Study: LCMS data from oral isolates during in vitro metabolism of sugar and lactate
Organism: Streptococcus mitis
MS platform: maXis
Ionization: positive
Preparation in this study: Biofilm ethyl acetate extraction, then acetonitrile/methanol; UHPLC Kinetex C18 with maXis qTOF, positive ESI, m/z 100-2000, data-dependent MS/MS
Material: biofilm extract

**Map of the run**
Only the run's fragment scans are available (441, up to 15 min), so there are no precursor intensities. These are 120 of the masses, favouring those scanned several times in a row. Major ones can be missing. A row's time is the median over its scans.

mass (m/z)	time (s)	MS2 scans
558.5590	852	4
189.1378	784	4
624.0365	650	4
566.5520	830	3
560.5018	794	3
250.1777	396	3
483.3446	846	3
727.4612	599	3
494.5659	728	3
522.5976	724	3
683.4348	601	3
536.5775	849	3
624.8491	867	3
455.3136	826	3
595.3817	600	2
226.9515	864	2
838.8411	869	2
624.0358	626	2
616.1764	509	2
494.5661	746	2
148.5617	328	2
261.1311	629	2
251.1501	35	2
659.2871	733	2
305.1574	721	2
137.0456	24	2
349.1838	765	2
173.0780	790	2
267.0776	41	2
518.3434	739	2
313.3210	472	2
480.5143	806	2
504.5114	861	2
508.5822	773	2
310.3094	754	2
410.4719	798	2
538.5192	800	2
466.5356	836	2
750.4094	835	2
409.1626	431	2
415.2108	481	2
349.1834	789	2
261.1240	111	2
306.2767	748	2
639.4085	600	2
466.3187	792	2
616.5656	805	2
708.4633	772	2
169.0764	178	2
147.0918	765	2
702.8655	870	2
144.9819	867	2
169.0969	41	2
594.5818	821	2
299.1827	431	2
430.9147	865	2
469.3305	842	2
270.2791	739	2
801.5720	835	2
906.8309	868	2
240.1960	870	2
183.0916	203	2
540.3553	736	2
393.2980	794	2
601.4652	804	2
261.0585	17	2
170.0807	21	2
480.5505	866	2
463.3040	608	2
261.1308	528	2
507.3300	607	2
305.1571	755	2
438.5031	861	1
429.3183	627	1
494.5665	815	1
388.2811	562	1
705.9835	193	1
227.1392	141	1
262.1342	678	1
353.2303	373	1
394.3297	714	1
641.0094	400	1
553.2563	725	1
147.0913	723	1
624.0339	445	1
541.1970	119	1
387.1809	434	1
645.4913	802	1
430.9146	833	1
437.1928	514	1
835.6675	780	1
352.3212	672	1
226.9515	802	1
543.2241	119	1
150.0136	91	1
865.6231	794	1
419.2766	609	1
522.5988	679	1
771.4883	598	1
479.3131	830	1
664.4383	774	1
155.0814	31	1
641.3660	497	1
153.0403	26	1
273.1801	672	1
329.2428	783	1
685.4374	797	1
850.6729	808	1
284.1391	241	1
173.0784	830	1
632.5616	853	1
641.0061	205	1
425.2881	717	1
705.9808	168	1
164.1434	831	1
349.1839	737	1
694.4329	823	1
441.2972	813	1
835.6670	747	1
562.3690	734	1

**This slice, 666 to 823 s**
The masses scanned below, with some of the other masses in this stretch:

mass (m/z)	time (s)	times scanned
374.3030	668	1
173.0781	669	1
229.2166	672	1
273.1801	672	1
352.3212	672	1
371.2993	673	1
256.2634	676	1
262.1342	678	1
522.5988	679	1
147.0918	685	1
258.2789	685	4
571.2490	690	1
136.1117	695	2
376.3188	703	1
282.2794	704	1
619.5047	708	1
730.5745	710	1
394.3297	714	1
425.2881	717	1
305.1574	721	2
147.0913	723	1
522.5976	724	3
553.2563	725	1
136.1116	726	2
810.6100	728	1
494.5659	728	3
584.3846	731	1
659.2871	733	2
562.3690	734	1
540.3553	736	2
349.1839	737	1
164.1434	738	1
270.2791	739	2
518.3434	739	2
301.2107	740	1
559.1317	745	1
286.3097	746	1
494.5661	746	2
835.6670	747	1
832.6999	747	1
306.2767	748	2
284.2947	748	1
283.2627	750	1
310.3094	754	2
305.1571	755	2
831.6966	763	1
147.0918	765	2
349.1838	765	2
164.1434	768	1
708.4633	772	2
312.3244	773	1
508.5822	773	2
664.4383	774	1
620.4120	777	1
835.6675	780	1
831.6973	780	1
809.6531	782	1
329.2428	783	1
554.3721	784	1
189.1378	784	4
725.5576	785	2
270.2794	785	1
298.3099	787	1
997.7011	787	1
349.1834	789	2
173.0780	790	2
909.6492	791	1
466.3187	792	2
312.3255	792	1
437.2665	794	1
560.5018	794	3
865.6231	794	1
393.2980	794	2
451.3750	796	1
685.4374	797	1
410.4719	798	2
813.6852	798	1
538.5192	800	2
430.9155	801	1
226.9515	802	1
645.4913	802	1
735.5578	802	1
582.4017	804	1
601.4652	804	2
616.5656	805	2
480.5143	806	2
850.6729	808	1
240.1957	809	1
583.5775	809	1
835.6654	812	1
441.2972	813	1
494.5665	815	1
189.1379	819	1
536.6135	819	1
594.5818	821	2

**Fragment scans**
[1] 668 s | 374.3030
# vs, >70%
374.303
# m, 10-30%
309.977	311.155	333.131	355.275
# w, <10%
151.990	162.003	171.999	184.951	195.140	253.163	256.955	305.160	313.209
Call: Best ion formula, uncertain: C22H41NNaO2+. This ion alone may not settle the call.

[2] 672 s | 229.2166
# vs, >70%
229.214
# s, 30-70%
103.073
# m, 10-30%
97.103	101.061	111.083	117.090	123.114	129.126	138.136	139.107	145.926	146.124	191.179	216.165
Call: Best ion formula, uncertain: C14H29O2+.

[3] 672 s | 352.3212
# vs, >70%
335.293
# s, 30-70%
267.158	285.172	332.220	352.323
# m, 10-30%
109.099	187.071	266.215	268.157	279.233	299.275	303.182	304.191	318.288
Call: Best ion formula, uncertain: C22H42NO2+. This scan alone may not settle the call. Some main peaks are unassigned, so the spectrum may be mixed.

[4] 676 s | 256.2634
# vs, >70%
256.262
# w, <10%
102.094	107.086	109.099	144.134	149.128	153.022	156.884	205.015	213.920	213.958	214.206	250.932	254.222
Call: Best ion formula, uncertain: C16H34NO+. This scan alone may not settle the call.

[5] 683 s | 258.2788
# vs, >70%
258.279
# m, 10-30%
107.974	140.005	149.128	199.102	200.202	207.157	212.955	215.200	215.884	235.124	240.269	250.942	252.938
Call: Best ion formula, uncertain: C16H36NO+. This scan alone may not settle the call. Some main peaks are unassigned, so the spectrum may be mixed.

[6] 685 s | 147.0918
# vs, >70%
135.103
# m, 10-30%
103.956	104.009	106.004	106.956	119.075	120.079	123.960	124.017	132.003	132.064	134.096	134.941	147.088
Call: Neutral losses: HCN to 120.079. No formula scored well. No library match.

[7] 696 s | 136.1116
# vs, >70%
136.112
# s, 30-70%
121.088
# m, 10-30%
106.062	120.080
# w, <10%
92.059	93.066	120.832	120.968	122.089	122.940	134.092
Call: The ion is C9H14N+. Estimated probability 0.96. Likely class: Pyridines and derivatives. This scan alone may not settle the call.
Peak assignments: 120.080 = C8H10N+ (loss of CH4); 136.112 = precursor

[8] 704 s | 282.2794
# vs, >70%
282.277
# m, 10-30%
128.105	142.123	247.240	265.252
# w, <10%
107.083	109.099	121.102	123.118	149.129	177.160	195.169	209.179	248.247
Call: Probably FA 18:1 amide, C18H35NO, as [M+H]+. Estimated probability 0.75.
Peak assignments: 109.099 = C8H13+ (loss of C10H23NO); 121.102 = C9H13+; 123.118 = C9H15+ (loss of C9H21NO); 128.105 = C7H14NO+ (loss of C11H22); 142.123 = C8H16NO+ (loss of C10H20); 247.240 = C18H31+ (loss of H2O + NH3); 265.252 = C18H33O+ (loss of NH3); 282.277 = precursor

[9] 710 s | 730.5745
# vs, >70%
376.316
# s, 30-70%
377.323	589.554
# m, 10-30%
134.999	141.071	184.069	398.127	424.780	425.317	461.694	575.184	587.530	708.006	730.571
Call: Best ion formula, uncertain: C41H81NO7P+. This scan alone may not settle the call.

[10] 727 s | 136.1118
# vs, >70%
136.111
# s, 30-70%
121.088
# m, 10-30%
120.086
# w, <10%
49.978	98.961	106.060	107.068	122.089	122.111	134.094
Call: The ion is C9H14N+. This scan alone may not settle the call.

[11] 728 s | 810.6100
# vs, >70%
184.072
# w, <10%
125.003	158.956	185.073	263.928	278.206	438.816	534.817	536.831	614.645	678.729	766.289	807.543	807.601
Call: C46H85NO8P+; most likely C46H84NO8P as [M+H]+. No structure assigned. Estimated probability 0.82.
Peak assignments: 184.072 = C5H15NO4P+

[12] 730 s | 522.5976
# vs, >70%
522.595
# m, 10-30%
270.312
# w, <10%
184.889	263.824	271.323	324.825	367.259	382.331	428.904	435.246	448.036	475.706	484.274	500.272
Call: Best ion formula, uncertain: C36H76N+. This scan alone may not settle the call.

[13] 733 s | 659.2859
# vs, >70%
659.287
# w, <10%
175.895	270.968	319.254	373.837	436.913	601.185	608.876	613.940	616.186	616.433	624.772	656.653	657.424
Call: Best ion formula, uncertain: C33H50NaO8P2+. This ion alone may not settle the call.

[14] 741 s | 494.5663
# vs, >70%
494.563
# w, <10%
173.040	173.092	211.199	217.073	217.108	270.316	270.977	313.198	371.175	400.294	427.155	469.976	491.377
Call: Best ion formula, uncertain: C34H72N+. This scan alone may not settle the call.

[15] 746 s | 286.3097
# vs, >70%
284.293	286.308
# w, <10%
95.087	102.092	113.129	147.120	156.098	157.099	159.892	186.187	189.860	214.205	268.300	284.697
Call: Best ion formula, uncertain: C18H40NO+. This scan alone may not settle the call.

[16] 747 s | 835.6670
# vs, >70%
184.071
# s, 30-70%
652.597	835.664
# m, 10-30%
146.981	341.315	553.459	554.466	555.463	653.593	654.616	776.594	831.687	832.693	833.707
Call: Tentatively the lipid SM 44:4;O3 (C49H93N2O7P, [M+H-H2O]+). Estimated probability 0.58.
Peak assignments: 184.071 = C5H15NO4P+; 341.315 = C20H41N2O2+; 554.466 = C33H65NO3P+; 776.594 = C46H83NO6P+ (loss of C3H9N); 835.664 = precursor

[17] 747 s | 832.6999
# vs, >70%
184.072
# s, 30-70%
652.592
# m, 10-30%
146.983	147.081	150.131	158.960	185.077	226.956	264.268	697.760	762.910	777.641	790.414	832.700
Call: Best ion formula, uncertain: C47H96N2O7P+.

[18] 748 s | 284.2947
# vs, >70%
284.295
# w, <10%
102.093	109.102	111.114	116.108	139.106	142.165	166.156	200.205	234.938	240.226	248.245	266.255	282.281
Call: Best ion formula, uncertain: C18H38NO+.

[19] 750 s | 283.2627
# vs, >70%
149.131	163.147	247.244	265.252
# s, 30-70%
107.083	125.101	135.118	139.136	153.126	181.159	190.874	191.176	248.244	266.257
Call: The ion is C18H35O2+. Some main peaks are unassigned, so the spectrum may be mixed.

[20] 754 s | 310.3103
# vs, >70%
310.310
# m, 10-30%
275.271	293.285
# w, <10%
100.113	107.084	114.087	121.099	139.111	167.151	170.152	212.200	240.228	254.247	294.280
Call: Probably FA 20:1 amide, C20H39NO, as [M+H]+. Estimated probability 0.72.
Peak assignments: 100.113 = C6H14N+; 107.084 = C8H11+; 121.099 = C9H13+; 139.111 = C9H15O+ (loss of C11H25N); 170.152 = C10H20NO+ (loss of C10H20); 212.200 = C13H26NO+ (loss of C7H14); 254.247 = C16H32NO+ (loss of C4H8); 275.271 = C20H35+ (loss of H2O + NH3); 293.285 = C20H37O+ (loss of NH3); 294.280 = C19H36NO+ (loss of CH4); 310.310 = precursor

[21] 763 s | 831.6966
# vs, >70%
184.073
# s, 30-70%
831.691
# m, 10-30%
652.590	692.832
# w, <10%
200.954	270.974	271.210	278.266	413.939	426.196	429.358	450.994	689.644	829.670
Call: Tentatively the lipid SM 42:1;O3 (C47H95N2O7P, [M+H]+). Estimated probability 0.58.
Peak assignments: 184.073 = C5H15NO4P+; 831.691 = precursor

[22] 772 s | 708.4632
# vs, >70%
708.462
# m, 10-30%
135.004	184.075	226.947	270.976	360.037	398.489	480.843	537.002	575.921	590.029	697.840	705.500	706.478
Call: Best ion formula, uncertain: C39H67NO8P+. This scan alone may not settle the call. Some main peaks are unassigned, so the spectrum may be mixed.

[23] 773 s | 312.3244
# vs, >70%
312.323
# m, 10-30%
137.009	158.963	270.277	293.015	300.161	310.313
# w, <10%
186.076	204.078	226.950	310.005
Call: Best ion formula, uncertain: C20H42NO+. This scan alone may not settle the call.

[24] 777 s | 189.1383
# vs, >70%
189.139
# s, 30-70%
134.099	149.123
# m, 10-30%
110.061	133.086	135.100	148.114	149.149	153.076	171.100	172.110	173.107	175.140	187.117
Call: The ion is C12H17N2+. This scan alone may not settle the call. Some main peaks are unassigned, so the spectrum may be mixed.

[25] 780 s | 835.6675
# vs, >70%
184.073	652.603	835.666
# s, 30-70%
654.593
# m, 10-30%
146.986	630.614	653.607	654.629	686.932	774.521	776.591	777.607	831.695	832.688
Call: Best ion formula, uncertain: C47H93N2NaO6P+. Estimated probability 0.58.
Peak assignments: 776.591 = C44H84NNaO6P+ (loss of C3H9N); 777.607 = C45H87NaO6P+ (loss of C2H6N2); 835.666 = precursor

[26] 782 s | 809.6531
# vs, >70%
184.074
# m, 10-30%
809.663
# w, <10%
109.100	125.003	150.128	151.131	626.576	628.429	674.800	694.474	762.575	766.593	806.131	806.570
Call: Best ion formula, uncertain: C47H90N2O6P+. Estimated probability 0.61.
Peak assignments: 109.100 = C8H13+; 150.128 = C10H16N+

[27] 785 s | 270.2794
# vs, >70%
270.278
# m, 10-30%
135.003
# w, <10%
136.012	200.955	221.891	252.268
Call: Best ion formula, uncertain: C17H36NO+.

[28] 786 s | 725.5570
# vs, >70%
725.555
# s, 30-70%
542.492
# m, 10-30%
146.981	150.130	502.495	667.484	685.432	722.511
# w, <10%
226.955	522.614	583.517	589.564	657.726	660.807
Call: Best ion formula, uncertain: C41H78N2O6P+. This scan alone may not settle the call.

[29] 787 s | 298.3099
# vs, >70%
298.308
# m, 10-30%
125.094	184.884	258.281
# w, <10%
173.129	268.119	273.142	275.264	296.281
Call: Best ion formula, uncertain: C19H40NO+. This scan alone may not settle the call.

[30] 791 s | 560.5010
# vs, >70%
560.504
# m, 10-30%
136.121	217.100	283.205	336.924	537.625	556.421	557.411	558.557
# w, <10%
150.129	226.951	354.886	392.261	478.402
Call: Best ion formula, uncertain: C34H67NNaO3+. This ion alone may not settle the call.

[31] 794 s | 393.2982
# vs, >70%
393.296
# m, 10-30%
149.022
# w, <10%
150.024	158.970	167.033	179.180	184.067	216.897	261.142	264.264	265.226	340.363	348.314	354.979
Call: Best ion formula, uncertain: C22H42NaO4+. This scan alone may not settle the call.

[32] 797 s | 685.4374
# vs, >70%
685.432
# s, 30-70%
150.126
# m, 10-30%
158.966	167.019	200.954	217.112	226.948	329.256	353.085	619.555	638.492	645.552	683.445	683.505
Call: The ion is C42H63NaO4P+. This ion alone may not settle the call. Some main peaks are unassigned, so the spectrum may be mixed.

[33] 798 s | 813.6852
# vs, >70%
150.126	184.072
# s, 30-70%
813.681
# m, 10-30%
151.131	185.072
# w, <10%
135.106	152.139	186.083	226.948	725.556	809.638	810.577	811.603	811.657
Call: Probably SM 42:2;O2, C47H93N2O6P, as [M+H]+. Estimated probability 0.75.
Peak assignments: 150.126 = C10H16N+; 184.072 = C5H15NO4P+; 813.681 = precursor

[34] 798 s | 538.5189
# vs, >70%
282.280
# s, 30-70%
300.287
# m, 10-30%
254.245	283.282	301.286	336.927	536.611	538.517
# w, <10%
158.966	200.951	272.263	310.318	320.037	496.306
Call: Best ion formula, uncertain: C34H68NO3+. Estimated probability 0.87.
Peak assignments: 254.245 = C16H32NO+; 282.280 = C18H36NO+; 300.287 = C18H38NO2+; 538.517 = precursor

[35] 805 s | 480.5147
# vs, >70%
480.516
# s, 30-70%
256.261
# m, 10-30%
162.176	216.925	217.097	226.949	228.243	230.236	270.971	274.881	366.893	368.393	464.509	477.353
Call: Best ion formula, uncertain: C32H66NO+.

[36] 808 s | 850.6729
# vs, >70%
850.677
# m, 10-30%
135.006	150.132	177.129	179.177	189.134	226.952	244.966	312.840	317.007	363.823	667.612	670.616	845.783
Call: Best ion formula, uncertain: C48H93NNaO9+. This ion alone may not settle the call.

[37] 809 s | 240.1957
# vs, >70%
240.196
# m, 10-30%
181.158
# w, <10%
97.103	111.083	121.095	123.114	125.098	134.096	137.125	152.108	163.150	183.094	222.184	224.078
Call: Best ion formula, uncertain: C14H26NO2+. This scan alone may not settle the call.

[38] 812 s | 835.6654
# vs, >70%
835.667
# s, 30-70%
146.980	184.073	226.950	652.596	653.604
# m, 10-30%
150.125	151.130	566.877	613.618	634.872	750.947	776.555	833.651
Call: Best ion formula, uncertain: C47H93N2NaO6P+. This ion alone may not settle the call.

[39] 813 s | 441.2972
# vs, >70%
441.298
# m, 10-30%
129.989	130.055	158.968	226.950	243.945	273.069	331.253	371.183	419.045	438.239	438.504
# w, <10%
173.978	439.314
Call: Best ion formula, uncertain: C26H42NaO4+. This ion alone may not settle the call.

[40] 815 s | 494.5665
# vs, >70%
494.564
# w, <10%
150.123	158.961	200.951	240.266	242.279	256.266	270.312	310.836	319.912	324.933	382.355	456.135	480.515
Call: Best ion formula, uncertain: C34H72N+.

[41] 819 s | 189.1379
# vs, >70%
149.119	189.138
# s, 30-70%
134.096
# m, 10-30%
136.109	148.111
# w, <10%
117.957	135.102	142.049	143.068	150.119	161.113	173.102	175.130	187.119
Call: The ion is C12H17N2+. This scan alone may not settle the call. Estimated probability 0.96.
Peak assignments: 134.096 = C9H12N+ (loss of C3H5N); 148.111 = C10H14N+ (loss of C2H3N); 189.138 = precursor

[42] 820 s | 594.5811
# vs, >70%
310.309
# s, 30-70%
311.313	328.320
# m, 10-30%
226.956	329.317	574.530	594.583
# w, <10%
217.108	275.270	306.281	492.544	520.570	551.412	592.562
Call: Best ion formula, uncertain: C38H76NO3+. This scan alone may not settle the call. Estimated probability 0.51.
Peak assignments: 275.270 = C20H35+; 306.281 = C20H36NO+; 310.309 = C20H40NO+; 328.320 = C20H42NO2+; 492.544 = C34H70N+ (loss of C4H6O3); 594.583 = precursor

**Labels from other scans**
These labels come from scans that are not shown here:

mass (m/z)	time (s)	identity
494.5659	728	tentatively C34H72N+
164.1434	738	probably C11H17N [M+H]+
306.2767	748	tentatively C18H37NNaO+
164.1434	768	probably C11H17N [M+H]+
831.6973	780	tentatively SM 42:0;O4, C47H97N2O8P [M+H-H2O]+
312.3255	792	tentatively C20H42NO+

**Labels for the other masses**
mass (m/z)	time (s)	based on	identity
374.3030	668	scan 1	tentatively C22H41NNaO2+
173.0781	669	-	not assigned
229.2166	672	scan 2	tentatively C14H29O2+
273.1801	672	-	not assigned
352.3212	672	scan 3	tentatively C22H42NO2+ (the spectrum may be mixed)
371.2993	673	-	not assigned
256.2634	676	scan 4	tentatively C16H34NO+
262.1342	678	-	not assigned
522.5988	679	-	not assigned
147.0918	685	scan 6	not assigned
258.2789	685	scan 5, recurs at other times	tentatively C16H36NO+ (the spectrum may be mixed) (perhaps background, or a peak's tail)
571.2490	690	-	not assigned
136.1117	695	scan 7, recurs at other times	probably C9H14N+ (perhaps background, or a peak's tail)
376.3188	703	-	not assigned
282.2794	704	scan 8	likely FA 18:1 amide, C18H35NO [M+H]+, usually a lab contaminant
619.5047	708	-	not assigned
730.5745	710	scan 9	tentatively C41H81NO7P+
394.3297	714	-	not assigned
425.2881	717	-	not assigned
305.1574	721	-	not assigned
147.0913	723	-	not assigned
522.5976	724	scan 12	tentatively C36H76N+
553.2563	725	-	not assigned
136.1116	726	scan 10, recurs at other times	probably C9H14N+ (perhaps background, or a peak's tail)
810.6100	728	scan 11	probably C46H84NO8P [M+H]+
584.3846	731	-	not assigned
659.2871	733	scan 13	tentatively C33H50NaO8P2+
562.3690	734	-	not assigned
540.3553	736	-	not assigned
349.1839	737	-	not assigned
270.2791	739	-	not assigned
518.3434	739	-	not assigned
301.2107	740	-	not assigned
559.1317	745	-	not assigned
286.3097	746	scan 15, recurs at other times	tentatively C18H40NO+ (perhaps background, or a peak's tail)
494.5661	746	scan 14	tentatively C34H72N+
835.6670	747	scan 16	tentatively SM 44:4;O3, C49H93N2O7P [M+H-H2O]+
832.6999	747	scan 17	perhaps an isotope peak of C47H96N2O7P+
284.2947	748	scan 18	tentatively C18H38NO+
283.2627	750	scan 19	probably C18H35O2+ (the spectrum may be mixed)
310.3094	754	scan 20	likely FA 20:1 amide, C20H39NO [M+H]+
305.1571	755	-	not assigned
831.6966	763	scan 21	tentatively SM 42:1;O3, C47H95N2O7P [M+H]+
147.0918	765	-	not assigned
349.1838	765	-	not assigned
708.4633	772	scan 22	tentatively C39H67NO8P+ (the spectrum may be mixed)
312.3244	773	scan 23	tentatively C20H42NO+
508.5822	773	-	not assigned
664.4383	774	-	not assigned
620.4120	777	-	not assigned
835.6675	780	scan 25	tentatively C47H93N2NaO6P+
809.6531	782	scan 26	tentatively C47H90N2O6P+
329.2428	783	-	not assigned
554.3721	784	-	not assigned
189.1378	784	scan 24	probably C12H17N2+ (the spectrum may be mixed)
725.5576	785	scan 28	tentatively C41H78N2O6P+
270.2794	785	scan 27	tentatively C17H36NO+
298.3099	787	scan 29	tentatively C19H40NO+
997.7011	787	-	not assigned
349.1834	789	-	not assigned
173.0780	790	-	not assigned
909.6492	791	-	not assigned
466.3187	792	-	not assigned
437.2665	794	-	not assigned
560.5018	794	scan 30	tentatively C34H67NNaO3+
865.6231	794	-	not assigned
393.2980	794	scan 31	tentatively C22H42NaO4+
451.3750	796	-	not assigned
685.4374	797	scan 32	probably C42H63NaO4P+ (the spectrum may be mixed)
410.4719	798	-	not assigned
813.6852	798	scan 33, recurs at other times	likely SM 42:2;O2, C47H93N2O6P [M+H]+ (perhaps background, or a peak's tail)
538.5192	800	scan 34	tentatively C34H68NO3+
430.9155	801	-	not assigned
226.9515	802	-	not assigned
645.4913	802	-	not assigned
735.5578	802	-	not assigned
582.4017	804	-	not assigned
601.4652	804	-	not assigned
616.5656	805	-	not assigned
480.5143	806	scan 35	tentatively C32H66NO+
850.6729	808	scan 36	tentatively C48H93NNaO9+
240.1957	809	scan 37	tentatively C14H26NO2+
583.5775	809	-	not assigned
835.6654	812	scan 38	tentatively C47H93N2NaO6P+
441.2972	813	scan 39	tentatively C26H42NaO4+
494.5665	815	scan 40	tentatively C34H72N+
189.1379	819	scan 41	probably C12H17N2+
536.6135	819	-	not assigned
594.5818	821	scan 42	tentatively C38H76NO3+